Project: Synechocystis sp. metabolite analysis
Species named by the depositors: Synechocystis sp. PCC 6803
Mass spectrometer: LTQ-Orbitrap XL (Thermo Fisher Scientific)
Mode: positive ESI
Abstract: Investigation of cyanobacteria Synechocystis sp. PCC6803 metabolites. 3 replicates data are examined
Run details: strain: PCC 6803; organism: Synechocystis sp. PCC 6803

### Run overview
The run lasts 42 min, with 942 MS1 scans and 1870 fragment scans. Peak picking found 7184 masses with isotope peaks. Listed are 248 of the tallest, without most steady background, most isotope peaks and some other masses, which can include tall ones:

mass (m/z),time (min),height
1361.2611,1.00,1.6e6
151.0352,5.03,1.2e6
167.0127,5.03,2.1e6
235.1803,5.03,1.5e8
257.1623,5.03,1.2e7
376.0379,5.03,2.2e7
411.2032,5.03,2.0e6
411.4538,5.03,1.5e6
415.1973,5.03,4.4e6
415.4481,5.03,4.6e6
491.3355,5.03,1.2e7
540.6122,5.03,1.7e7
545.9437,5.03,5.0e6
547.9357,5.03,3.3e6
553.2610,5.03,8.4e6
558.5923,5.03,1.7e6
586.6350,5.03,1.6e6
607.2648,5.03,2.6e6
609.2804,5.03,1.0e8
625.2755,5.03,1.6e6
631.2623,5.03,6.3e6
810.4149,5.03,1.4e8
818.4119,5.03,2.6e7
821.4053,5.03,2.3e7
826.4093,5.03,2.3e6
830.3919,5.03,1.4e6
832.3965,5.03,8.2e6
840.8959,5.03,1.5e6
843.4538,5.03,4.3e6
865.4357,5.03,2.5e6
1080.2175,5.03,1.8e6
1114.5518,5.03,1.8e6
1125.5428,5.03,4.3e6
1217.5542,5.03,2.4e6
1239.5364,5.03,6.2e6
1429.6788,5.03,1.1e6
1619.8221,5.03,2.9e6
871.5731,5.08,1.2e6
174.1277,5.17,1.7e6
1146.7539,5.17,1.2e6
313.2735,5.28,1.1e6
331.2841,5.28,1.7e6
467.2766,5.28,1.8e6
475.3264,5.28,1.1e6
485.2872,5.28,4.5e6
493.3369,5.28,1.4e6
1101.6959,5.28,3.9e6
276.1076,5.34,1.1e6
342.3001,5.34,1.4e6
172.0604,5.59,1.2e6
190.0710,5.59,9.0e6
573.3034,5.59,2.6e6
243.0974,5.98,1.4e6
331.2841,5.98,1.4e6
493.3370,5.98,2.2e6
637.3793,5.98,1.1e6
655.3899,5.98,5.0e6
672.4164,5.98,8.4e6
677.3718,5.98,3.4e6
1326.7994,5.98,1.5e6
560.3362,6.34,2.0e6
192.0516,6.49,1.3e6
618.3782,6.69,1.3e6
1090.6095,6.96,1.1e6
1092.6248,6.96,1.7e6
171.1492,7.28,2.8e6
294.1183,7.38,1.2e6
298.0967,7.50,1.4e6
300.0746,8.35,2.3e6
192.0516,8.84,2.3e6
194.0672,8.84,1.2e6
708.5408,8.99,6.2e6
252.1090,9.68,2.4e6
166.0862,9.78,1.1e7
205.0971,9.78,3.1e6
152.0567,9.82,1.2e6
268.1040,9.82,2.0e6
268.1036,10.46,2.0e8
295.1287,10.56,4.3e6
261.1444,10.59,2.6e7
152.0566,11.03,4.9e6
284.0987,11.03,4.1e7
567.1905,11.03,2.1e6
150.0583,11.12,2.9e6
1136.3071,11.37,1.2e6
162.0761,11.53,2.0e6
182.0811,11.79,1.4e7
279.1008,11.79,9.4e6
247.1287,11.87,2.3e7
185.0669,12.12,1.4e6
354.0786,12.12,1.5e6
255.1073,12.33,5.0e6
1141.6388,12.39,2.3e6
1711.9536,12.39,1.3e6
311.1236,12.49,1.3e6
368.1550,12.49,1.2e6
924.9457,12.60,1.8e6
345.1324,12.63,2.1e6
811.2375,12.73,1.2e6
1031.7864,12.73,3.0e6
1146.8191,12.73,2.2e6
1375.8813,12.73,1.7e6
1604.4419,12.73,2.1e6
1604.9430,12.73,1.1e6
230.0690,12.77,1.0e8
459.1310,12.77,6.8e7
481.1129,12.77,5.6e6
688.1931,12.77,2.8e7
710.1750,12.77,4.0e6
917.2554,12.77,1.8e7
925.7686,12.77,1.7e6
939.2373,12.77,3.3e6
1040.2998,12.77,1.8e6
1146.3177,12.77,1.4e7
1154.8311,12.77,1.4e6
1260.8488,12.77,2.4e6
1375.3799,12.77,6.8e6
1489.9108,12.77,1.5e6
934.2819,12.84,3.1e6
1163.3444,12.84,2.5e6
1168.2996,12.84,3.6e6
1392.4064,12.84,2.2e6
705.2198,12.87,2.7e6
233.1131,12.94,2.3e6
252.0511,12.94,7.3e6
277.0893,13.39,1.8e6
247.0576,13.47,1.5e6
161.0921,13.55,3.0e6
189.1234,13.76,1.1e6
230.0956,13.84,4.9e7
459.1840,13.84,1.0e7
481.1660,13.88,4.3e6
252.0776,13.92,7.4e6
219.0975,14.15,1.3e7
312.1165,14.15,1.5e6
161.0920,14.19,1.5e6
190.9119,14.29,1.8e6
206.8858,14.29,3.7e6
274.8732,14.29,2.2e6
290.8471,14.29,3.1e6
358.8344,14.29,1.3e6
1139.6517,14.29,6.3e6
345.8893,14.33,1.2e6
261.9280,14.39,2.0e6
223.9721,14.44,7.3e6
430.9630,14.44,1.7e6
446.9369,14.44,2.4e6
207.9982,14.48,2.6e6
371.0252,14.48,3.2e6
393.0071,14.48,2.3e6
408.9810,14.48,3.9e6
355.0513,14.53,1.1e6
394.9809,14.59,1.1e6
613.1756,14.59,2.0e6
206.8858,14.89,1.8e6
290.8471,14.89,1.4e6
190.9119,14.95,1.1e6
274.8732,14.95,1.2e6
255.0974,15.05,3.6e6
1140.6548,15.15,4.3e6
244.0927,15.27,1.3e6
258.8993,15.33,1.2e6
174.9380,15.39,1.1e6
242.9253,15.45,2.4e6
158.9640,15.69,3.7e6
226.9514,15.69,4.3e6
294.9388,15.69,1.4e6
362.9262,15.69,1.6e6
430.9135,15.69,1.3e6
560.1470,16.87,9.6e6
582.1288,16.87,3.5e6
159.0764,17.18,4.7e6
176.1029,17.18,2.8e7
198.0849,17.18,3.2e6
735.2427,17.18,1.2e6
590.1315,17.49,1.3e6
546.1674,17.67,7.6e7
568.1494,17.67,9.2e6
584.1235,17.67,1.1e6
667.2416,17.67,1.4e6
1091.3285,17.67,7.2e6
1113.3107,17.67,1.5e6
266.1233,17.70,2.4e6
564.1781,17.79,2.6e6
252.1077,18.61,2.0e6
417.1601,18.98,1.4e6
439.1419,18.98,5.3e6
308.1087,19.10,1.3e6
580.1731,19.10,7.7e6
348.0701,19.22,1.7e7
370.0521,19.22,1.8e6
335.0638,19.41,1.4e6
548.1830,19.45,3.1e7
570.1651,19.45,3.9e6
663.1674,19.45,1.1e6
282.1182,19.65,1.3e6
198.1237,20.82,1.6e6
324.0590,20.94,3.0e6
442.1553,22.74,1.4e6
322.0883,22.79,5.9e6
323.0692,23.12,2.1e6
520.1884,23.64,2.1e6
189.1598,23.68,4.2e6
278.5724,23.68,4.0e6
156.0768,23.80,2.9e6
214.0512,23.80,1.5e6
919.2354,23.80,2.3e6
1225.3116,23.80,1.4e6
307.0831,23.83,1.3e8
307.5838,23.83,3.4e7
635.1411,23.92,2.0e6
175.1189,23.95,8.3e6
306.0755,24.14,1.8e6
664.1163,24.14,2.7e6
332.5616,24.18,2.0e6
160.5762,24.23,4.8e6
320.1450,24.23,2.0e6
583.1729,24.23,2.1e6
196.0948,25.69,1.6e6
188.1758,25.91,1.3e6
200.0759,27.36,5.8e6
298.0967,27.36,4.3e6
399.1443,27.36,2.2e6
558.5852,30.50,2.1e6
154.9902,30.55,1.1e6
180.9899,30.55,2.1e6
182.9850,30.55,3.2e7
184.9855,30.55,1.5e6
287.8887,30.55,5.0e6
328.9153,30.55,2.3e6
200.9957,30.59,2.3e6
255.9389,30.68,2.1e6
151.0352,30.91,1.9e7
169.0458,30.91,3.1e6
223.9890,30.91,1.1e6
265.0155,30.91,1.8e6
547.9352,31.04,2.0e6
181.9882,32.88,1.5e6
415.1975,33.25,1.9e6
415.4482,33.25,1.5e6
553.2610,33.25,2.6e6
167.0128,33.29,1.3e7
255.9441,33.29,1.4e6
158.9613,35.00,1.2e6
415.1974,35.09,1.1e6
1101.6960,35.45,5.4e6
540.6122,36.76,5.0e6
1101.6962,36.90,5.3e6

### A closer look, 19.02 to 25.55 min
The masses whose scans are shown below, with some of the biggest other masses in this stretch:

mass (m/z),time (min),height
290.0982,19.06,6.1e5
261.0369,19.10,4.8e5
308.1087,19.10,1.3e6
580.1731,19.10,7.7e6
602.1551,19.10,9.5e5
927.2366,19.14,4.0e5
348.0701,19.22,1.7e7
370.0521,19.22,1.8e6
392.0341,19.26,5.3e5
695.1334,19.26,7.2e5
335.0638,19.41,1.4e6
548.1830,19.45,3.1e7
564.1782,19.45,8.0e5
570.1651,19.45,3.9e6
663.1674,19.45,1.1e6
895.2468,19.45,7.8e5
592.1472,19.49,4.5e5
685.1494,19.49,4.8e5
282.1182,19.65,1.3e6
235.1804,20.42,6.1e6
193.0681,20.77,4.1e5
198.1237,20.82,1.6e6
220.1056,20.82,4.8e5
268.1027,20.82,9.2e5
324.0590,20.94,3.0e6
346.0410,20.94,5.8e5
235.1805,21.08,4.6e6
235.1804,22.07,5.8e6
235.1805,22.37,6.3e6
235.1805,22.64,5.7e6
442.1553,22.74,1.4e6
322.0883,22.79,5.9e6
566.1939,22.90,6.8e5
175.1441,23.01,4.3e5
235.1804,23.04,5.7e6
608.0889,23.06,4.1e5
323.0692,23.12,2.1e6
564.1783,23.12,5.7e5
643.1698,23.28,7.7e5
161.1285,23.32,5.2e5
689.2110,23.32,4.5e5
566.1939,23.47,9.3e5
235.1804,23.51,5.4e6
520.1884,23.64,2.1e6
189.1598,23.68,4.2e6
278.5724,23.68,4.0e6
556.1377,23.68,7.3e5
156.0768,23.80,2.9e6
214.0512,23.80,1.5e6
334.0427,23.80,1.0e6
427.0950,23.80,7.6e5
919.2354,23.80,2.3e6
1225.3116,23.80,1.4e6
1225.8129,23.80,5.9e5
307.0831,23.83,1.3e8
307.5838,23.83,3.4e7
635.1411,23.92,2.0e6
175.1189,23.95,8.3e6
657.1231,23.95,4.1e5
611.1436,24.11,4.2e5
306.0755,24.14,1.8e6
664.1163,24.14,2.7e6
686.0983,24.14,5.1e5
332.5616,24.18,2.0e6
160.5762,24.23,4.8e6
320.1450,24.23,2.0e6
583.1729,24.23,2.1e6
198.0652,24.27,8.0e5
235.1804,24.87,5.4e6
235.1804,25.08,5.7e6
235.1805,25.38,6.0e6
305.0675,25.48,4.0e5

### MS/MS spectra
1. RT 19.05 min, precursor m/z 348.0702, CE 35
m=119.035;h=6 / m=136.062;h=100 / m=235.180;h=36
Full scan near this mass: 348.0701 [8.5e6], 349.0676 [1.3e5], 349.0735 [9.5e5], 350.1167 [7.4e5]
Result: The ion is C10H15N5O7P+.
Assigned peaks:
- m/z 119.035 C5H3N4+
- m/z 136.062 C5H6N5+
Ranked candidates for C10H14N5O7P [M+H]+:
- 0.23 2'-Adenylic acid, Nc1ncnc2c1ncn2C1OC(CO)C(O)C1OP(=O)(O)O
- 0.77 not listed

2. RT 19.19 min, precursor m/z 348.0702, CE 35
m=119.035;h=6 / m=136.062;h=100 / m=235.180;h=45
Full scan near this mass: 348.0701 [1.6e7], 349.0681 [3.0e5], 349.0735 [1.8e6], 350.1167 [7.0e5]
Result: The ion is C10H15N5O7P+.
Assigned peaks:
- m/z 119.035 C5H3N4+
- m/z 136.062 C5H6N5+
Ranked candidates for C10H14N5O7P [M+H]+:
- 0.20 2'-Adenylic acid, Nc1ncnc2c1ncn2C1OC(CO)C(O)C1OP(=O)(O)O
- 0.80 not listed

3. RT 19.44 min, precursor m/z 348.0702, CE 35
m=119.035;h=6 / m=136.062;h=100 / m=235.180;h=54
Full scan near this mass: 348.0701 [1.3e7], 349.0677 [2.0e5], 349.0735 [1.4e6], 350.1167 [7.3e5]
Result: The ion is C10H15N5O7P+.
Assigned peaks:
- m/z 119.035 C5H3N4+
- m/z 136.062 C5H6N5+
Ranked candidates for C10H14N5O7P [M+H]+:
- 0.20 2'-Adenylic acid, Nc1ncnc2c1ncn2C1OC(CO)C(O)C1OP(=O)(O)O
- 0.80 not listed

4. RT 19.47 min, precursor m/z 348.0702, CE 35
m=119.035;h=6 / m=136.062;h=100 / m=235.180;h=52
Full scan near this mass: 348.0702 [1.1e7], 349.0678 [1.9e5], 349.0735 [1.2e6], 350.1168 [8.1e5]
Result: The ion is C10H15N5O7P+.
Assigned peaks:
- m/z 119.035 C5H3N4+
- m/z 136.062 C5H6N5+
Ranked candidates for C10H14N5O7P [M+H]+:
- 0.25 2'-Adenylic acid, Nc1ncnc2c1ncn2C1OC(CO)C(O)C1OP(=O)(O)O
- 0.75 not listed

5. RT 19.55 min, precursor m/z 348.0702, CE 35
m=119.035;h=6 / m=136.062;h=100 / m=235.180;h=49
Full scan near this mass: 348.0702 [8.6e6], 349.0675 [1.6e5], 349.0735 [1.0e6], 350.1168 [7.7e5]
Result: The ion is C10H15N5O7P+.
Assigned peaks:
- m/z 119.035 C5H3N4+
- m/z 136.062 C5H6N5+
Ranked candidates for C10H14N5O7P [M+H]+:
- 0.26 2'-Adenylic acid, Nc1ncnc2c1ncn2C1OC(CO)C(O)C1OP(=O)(O)O
- 0.74 not listed

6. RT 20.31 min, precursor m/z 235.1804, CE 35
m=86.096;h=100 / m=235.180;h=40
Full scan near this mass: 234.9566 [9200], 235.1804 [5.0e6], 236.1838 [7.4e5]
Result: C14H23N2O+; most likely C14H22N2O as [M+H]+. No structure assigned.
Assigned peaks:
- m/z 86.096 C5H12N+
- m/z 235.180 C14H23N2O+ (precursor)

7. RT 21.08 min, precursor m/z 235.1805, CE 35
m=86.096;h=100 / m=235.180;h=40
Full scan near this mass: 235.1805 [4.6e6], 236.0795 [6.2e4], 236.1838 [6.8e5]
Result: C14H23N2O+; most likely C14H22N2O as [M+H]+. No structure assigned.
Assigned peaks:
- m/z 86.096 C5H12N+
- m/z 235.180 C14H23N2O+ (precursor)

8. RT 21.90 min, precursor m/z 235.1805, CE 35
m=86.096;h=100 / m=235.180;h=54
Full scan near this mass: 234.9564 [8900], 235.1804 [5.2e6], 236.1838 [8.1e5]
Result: C14H23N2O+; most likely C14H22N2O as [M+H]+. No structure assigned.
Assigned peaks:
- m/z 86.096 C5H12N+
- m/z 235.180 C14H23N2O+ (precursor)

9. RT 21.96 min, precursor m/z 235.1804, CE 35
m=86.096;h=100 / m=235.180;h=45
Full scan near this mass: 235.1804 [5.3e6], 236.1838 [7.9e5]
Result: C14H23N2O+; most likely C14H22N2O as [M+H]+. No structure assigned.
Assigned peaks:
- m/z 86.096 C5H12N+
- m/z 235.180 C14H23N2O+ (precursor)

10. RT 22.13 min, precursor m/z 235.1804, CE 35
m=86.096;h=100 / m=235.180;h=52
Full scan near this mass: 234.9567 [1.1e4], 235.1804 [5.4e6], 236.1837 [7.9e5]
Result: C14H23N2O+; most likely C14H22N2O as [M+H]+. No structure assigned.
Assigned peaks:
- m/z 86.096 C5H12N+
- m/z 235.180 C14H23N2O+ (precursor)

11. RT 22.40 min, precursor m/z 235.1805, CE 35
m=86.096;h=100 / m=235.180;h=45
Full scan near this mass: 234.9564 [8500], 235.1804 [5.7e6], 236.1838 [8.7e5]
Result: C14H23N2O+; most likely C14H22N2O as [M+H]+. No structure assigned. This scan alone may not settle the call.
Assigned peaks:
- m/z 86.096 C5H12N+
- m/z 235.180 C14H23N2O+ (precursor)

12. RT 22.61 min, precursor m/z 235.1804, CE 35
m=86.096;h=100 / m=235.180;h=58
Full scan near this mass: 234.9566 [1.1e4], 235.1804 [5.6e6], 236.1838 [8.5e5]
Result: C14H23N2O+; most likely C14H22N2O as [M+H]+. No structure assigned.
Assigned peaks:
- m/z 86.096 C5H12N+
- m/z 235.180 C14H23N2O+ (precursor)

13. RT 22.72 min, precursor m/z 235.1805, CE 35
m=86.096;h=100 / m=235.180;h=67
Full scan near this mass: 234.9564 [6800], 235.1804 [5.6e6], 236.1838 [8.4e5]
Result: C14H23N2O+; most likely C14H22N2O as [M+H]+. No structure assigned.
Assigned peaks:
- m/z 86.096 C5H12N+
- m/z 235.180 C14H23N2O+ (precursor)

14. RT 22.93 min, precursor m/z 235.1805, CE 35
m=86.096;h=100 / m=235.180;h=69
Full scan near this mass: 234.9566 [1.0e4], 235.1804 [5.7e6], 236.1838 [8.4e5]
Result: C14H23N2O+; most likely C14H22N2O as [M+H]+. No structure assigned. This scan alone may not settle the call.
Assigned peaks:
- m/z 86.096 C5H12N+
- m/z 235.180 C14H23N2O+ (precursor)

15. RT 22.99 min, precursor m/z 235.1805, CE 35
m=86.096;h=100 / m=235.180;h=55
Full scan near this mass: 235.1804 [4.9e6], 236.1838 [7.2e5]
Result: C14H23N2O+; most likely C14H22N2O as [M+H]+. No structure assigned.
Assigned peaks:
- m/z 86.096 C5H12N+
- m/z 235.180 C14H23N2O+ (precursor)

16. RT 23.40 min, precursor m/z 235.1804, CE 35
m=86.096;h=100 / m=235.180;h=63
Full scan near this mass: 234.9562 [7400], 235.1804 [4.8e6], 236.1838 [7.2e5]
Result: C14H23N2O+; most likely C14H22N2O as [M+H]+. No structure assigned.
Assigned peaks:
- m/z 86.096 C5H12N+
- m/z 235.180 C14H23N2O+ (precursor)

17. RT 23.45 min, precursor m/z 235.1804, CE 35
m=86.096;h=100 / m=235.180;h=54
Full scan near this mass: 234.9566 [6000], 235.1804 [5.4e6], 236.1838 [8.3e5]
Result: C14H23N2O+; most likely C14H22N2O as [M+H]+. No structure assigned.
Assigned peaks:
- m/z 86.096 C5H12N+
- m/z 235.180 C14H23N2O+ (precursor)

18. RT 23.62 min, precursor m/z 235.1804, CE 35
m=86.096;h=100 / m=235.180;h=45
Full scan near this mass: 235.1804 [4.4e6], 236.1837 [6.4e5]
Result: C14H23N2O+; most likely C14H22N2O as [M+H]+. No structure assigned.
Assigned peaks:
- m/z 86.096 C5H12N+
- m/z 235.180 C14H23N2O+ (precursor)

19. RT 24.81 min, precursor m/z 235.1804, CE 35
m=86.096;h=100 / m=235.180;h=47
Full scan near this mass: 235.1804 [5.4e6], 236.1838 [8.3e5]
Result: C14H23N2O+; most likely C14H22N2O as [M+H]+. No structure assigned.
Assigned peaks:
- m/z 86.096 C5H12N+
- m/z 235.180 C14H23N2O+ (precursor)

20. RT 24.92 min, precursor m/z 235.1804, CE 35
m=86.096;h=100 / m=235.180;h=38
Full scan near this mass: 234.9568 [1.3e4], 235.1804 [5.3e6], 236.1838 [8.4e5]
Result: C14H23N2O+; most likely C14H22N2O as [M+H]+. No structure assigned.
Assigned peaks:
- m/z 86.096 C5H12N+
- m/z 235.180 C14H23N2O+ (precursor)

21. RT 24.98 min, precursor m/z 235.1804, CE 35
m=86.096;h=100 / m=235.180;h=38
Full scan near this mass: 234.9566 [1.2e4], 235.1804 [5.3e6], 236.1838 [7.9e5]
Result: C14H23N2O+; most likely C14H22N2O as [M+H]+. No structure assigned.
Assigned peaks:
- m/z 86.096 C5H12N+
- m/z 235.180 C14H23N2O+ (precursor)

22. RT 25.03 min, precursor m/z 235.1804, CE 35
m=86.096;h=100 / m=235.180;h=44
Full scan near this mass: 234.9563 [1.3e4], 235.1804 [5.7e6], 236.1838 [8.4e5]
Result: C14H23N2O+; most likely C14H22N2O as [M+H]+. No structure assigned.
Assigned peaks:
- m/z 86.096 C5H12N+
- m/z 235.180 C14H23N2O+ (precursor)

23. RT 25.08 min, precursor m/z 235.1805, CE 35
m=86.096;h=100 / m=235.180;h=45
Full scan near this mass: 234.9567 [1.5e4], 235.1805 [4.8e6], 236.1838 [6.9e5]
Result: C14H23N2O+; most likely C14H22N2O as [M+H]+. No structure assigned.
Assigned peaks:
- m/z 86.096 C5H12N+
- m/z 235.180 C14H23N2O+ (precursor)

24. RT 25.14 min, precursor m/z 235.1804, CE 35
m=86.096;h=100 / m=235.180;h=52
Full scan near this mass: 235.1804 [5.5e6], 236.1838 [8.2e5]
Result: C14H23N2O+; most likely C14H22N2O as [M+H]+. No structure assigned.
Assigned peaks:
- m/z 86.096 C5H12N+
- m/z 235.180 C14H23N2O+ (precursor)

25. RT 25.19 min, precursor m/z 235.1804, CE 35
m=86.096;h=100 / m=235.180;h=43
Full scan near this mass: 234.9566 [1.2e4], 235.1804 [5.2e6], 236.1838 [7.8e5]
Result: C14H23N2O+; most likely C14H22N2O as [M+H]+. No structure assigned.
Assigned peaks:
- m/z 86.096 C5H12N+
- m/z 235.180 C14H23N2O+ (precursor)

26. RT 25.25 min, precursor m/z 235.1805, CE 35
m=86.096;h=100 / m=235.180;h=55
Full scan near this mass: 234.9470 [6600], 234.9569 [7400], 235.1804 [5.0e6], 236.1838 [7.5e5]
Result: C14H23N2O+; most likely C14H22N2O as [M+H]+. No structure assigned.
Assigned peaks:
- m/z 86.096 C5H12N+
- m/z 235.180 C14H23N2O+ (precursor)

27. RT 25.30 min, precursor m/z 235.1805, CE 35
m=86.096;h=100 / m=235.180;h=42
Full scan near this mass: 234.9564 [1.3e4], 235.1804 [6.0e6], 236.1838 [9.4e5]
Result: C14H23N2O+; most likely C14H22N2O as [M+H]+. No structure assigned.
Assigned peaks:
- m/z 86.096 C5H12N+
- m/z 235.180 C14H23N2O+ (precursor)

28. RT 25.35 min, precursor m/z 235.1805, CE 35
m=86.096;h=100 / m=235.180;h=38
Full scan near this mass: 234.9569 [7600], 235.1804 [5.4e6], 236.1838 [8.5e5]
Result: C14H23N2O+; most likely C14H22N2O as [M+H]+. No structure assigned.
Assigned peaks:
- m/z 86.096 C5H12N+
- m/z 235.180 C14H23N2O+ (precursor)

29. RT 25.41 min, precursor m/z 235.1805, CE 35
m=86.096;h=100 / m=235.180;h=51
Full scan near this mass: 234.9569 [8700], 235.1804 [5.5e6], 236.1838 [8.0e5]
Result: C14H23N2O+; most likely C14H22N2O as [M+H]+. No structure assigned.
Assigned peaks:
- m/z 86.096 C5H12N+
- m/z 235.180 C14H23N2O+ (precursor)

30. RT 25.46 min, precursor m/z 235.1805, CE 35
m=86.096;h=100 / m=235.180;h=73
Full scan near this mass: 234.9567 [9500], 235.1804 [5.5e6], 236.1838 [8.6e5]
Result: C14H23N2O+; most likely C14H22N2O as [M+H]+. No structure assigned.
Assigned peaks:
- m/z 86.096 C5H12N+
- m/z 235.180 C14H23N2O+ (precursor)

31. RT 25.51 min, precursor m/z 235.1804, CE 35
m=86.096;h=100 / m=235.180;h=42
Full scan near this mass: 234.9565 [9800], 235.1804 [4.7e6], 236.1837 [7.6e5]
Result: C14H23N2O+; most likely C14H22N2O as [M+H]+. No structure assigned.
Assigned peaks:
- m/z 86.096 C5H12N+
- m/z 235.180 C14H23N2O+ (precursor)

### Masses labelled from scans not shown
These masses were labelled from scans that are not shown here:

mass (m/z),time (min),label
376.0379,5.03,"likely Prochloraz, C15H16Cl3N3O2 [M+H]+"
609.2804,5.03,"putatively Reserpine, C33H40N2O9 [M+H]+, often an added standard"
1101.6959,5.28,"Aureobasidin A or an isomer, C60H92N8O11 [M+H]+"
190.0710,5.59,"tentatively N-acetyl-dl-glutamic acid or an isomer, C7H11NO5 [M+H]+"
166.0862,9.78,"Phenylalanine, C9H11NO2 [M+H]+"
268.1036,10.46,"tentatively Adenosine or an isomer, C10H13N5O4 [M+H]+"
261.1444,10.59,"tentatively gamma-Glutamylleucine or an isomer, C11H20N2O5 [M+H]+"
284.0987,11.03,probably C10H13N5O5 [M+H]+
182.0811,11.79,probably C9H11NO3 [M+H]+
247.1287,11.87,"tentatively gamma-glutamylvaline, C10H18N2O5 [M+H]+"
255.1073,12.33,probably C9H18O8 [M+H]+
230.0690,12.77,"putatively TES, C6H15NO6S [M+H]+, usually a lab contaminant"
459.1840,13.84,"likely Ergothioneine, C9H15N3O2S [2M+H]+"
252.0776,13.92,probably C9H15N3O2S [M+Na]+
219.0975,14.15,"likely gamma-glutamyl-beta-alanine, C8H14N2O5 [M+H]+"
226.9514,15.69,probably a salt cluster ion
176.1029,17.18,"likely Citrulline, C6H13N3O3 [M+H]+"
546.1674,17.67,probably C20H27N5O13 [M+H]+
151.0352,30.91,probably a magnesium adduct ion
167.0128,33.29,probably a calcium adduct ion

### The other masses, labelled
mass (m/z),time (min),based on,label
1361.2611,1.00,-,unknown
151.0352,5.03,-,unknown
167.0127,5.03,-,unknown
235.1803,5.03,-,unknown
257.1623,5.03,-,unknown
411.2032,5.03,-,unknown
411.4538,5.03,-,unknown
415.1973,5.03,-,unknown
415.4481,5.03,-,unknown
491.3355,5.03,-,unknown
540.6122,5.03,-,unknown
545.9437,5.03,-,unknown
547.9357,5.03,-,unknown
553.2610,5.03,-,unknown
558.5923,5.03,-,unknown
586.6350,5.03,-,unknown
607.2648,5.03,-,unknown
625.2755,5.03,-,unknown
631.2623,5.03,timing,"probably [M+Na]+ of the molecule that gives 609.2804 (putatively Reserpine), often an added standard"
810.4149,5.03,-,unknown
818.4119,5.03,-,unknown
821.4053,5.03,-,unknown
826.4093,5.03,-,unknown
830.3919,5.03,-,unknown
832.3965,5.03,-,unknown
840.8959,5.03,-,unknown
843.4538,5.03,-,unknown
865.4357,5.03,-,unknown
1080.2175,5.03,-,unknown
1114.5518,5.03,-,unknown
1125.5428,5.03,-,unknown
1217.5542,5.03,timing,"probably [2M+H]+ of the molecule that gives 609.2804 (putatively Reserpine), often an added standard"
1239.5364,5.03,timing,"probably [2M+Na]+ of the molecule that gives 609.2804 (putatively Reserpine), often an added standard"
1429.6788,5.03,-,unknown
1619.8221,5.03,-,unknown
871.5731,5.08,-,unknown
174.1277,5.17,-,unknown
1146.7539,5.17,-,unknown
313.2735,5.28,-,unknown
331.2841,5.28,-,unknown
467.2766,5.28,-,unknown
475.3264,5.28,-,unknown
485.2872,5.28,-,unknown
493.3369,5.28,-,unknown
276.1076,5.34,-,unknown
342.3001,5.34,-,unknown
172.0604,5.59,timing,probably [M+H-H2O]+ of the molecule that gives 190.0710 (tentatively N-acetyl-dl-glutamic acid or an isomer)
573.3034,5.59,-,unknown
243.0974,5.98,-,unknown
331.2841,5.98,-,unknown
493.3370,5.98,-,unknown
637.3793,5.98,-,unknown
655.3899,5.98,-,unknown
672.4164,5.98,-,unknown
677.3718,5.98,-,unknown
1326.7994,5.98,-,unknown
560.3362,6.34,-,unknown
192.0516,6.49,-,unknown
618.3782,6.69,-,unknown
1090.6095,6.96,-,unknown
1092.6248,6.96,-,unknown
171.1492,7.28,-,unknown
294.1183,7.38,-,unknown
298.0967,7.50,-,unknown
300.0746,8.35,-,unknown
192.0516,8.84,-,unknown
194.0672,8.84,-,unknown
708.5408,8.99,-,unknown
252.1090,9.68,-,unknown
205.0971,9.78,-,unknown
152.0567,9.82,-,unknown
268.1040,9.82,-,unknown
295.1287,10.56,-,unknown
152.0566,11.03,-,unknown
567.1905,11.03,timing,probably [2M+H]+ of the molecule that gives 284.0987 (C10H13N5O5)
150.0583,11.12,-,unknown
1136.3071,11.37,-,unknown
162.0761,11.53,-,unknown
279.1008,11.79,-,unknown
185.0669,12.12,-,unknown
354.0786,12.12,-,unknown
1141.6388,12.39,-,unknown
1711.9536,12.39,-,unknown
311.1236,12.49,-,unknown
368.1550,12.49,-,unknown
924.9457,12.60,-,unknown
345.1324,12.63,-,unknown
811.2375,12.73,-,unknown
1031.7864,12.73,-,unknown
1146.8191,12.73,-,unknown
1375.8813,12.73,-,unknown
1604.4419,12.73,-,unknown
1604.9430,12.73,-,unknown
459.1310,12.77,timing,"probably [2M+H]+ of the molecule that gives 230.0690 (putatively TES), usually a lab contaminant"
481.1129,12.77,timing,"probably [2M+Na]+ of the molecule that gives 230.0690 (putatively TES), usually a lab contaminant"
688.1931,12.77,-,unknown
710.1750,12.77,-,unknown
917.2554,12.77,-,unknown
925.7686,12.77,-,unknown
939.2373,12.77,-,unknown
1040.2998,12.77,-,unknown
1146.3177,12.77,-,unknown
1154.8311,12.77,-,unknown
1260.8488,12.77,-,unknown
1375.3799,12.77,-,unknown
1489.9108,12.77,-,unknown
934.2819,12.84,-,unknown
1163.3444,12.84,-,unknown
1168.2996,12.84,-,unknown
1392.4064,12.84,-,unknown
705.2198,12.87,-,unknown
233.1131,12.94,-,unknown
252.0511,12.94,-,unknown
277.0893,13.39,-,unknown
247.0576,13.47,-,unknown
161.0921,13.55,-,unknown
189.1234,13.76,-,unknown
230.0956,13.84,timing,probably [M+H]+ of the molecule that gives 459.1840 (likely Ergothioneine)
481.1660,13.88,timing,probably [2M+Na]+ of the molecule that gives 459.1840 (likely Ergothioneine)
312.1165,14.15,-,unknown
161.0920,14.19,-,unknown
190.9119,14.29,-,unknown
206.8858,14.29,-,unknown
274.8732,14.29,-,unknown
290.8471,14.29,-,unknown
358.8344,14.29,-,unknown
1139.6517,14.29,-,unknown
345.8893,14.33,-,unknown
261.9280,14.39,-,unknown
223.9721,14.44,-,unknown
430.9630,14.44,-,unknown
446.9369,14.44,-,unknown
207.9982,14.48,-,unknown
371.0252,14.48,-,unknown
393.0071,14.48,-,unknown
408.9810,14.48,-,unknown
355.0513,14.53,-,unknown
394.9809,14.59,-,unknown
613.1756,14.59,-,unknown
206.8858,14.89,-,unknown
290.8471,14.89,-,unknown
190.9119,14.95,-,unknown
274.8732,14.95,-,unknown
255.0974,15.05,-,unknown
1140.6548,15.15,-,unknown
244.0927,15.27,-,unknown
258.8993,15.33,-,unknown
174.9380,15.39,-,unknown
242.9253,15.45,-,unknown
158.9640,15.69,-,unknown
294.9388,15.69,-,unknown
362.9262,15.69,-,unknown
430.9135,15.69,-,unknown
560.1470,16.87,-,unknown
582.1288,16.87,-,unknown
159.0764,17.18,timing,probably [M+H-NH3]+ of the molecule that gives 176.1029 (likely Citrulline)
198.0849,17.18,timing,probably [M+Na]+ of the molecule that gives 176.1029 (likely Citrulline)
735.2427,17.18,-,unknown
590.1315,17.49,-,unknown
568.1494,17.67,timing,probably [M+Na]+ of the molecule that gives 546.1674 (C20H27N5O13)
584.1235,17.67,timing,probably [M+K]+ of the molecule that gives 546.1674 (C20H27N5O13)
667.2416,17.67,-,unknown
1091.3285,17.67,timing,probably [2M+H]+ of the molecule that gives 546.1674 (C20H27N5O13)
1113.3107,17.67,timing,probably [2M+Na]+ of the molecule that gives 546.1674 (C20H27N5O13)
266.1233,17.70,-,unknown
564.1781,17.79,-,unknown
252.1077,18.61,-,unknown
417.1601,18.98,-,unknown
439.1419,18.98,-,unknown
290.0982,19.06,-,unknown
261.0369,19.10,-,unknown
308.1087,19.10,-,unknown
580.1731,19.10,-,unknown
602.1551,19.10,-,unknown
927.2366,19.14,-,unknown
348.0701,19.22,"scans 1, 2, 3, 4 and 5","C10H15N5O7P+, which with 370.0521, 392.0341 and 695.1334 fits [M+H]+ of C10H14N5O7P"
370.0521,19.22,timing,probably [M+Na]+ of the molecule that gives 348.0701 (C10H14N5O7P)
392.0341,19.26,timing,probably [M+2Na-H]+ of the molecule that gives 348.0701 (C10H14N5O7P)
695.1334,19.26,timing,probably [2M+H]+ of the molecule that gives 348.0701 (C10H14N5O7P)
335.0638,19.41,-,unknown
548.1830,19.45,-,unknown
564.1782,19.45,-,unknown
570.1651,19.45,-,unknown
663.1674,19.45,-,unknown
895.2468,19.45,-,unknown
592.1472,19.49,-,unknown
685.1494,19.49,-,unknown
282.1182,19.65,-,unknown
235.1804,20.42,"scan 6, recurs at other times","probably C14H22N2O [M+H]+ (perhaps background, or a peak's tail)"
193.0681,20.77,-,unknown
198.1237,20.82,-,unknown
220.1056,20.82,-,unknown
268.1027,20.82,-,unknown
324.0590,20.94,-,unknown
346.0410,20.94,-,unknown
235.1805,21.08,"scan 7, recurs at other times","probably C14H22N2O [M+H]+ (perhaps background, or a peak's tail)"
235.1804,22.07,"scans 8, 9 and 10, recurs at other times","probably C14H22N2O [M+H]+ (perhaps background, or a peak's tail)"
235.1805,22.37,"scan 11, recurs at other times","probably C14H22N2O [M+H]+ (perhaps background, or a peak's tail)"
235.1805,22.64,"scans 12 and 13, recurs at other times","probably C14H22N2O [M+H]+ (perhaps background, or a peak's tail)"
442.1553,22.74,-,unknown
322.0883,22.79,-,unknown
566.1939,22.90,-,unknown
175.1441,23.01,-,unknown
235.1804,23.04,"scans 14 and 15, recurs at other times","probably C14H22N2O [M+H]+ (perhaps background, or a peak's tail)"
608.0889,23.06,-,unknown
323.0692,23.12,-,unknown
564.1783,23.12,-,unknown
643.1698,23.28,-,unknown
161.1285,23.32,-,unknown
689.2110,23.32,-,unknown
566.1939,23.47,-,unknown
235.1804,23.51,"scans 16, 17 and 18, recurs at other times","probably C14H22N2O [M+H]+ (perhaps background, or a peak's tail)"
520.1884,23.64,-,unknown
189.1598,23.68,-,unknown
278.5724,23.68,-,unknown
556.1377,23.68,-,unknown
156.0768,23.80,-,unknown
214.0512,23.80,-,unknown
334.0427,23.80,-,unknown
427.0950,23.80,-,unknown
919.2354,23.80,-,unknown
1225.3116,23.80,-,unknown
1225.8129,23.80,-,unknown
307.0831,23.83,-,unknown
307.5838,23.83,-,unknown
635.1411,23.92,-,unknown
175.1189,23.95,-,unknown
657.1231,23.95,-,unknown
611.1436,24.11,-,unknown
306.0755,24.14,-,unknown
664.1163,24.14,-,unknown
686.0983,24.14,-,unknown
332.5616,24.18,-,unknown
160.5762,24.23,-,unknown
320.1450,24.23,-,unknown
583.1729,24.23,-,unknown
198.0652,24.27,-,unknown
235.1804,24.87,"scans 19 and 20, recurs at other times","probably C14H22N2O [M+H]+ (perhaps background, or a peak's tail)"
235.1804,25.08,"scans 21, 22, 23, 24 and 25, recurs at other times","probably C14H22N2O [M+H]+ (perhaps background, or a peak's tail)"
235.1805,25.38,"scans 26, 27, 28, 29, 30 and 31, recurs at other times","probably C14H22N2O [M+H]+ (perhaps background, or a peak's tail)"
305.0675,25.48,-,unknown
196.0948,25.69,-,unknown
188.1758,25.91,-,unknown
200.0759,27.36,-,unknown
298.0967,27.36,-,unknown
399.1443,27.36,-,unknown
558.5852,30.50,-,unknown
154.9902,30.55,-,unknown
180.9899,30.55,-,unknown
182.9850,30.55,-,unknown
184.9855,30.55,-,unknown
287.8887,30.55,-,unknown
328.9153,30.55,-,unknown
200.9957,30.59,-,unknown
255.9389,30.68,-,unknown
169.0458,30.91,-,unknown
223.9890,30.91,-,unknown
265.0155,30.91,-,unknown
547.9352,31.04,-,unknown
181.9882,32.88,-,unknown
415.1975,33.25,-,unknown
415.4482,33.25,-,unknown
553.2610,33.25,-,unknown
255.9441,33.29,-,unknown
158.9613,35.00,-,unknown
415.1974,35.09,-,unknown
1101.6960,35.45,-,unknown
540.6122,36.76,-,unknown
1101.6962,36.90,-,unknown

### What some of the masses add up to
- At 5.03 min, 4 masses probably come from one molecule, putatively Reserpine (C33H40N2O9), often an added standard: 609.2804 [M+H]+, 631.2623 [M+Na]+, 1217.5542 [2M+H]+ and 1239.5364 [2M+Na]+.
- At 5.59 min, 2 masses probably come from one molecule, tentatively N-acetyl-dl-glutamic acid or an isomer (C7H11NO5): 190.0710 [M+H]+ and 172.0604 [M+H-H2O]+.
- At 11.03 min, 2 masses probably come from one molecule, C10H13N5O5: 284.0987 [M+H]+ and 567.1905 [2M+H]+.
- At 12.77 min, 3 masses probably come from one molecule, putatively TES (C6H15NO6S), usually a lab contaminant: 230.0690 [M+H]+, 459.1310 [2M+H]+ and 481.1129 [2M+Na]+.
- At 13.84 min, 3 masses probably come from one molecule, likely Ergothioneine (C9H15N3O2S): 459.1840 [2M+H]+, 230.0956 [M+H]+ and 481.1660 [2M+Na]+.
- At 17.18 min, 3 masses probably come from one molecule, likely Citrulline (C6H13N3O3): 176.1029 [M+H]+, 198.0849 [M+Na]+ and 159.0764 [M+H-NH3]+.
- At 17.67 min, 5 masses probably come from one molecule, C20H27N5O13: 546.1674 [M+H]+, 568.1494 [M+Na]+, 584.1235 [M+K]+, 1091.3285 [2M+H]+ and 1113.3107 [2M+Na]+.
- At 19.22 min, 4 masses probably come from one molecule, C10H14N5O7P: 348.0701 [M+H]+, 370.0521 [M+Na]+, 392.0341 [M+2Na-H]+ and 695.1334 [2M+H]+.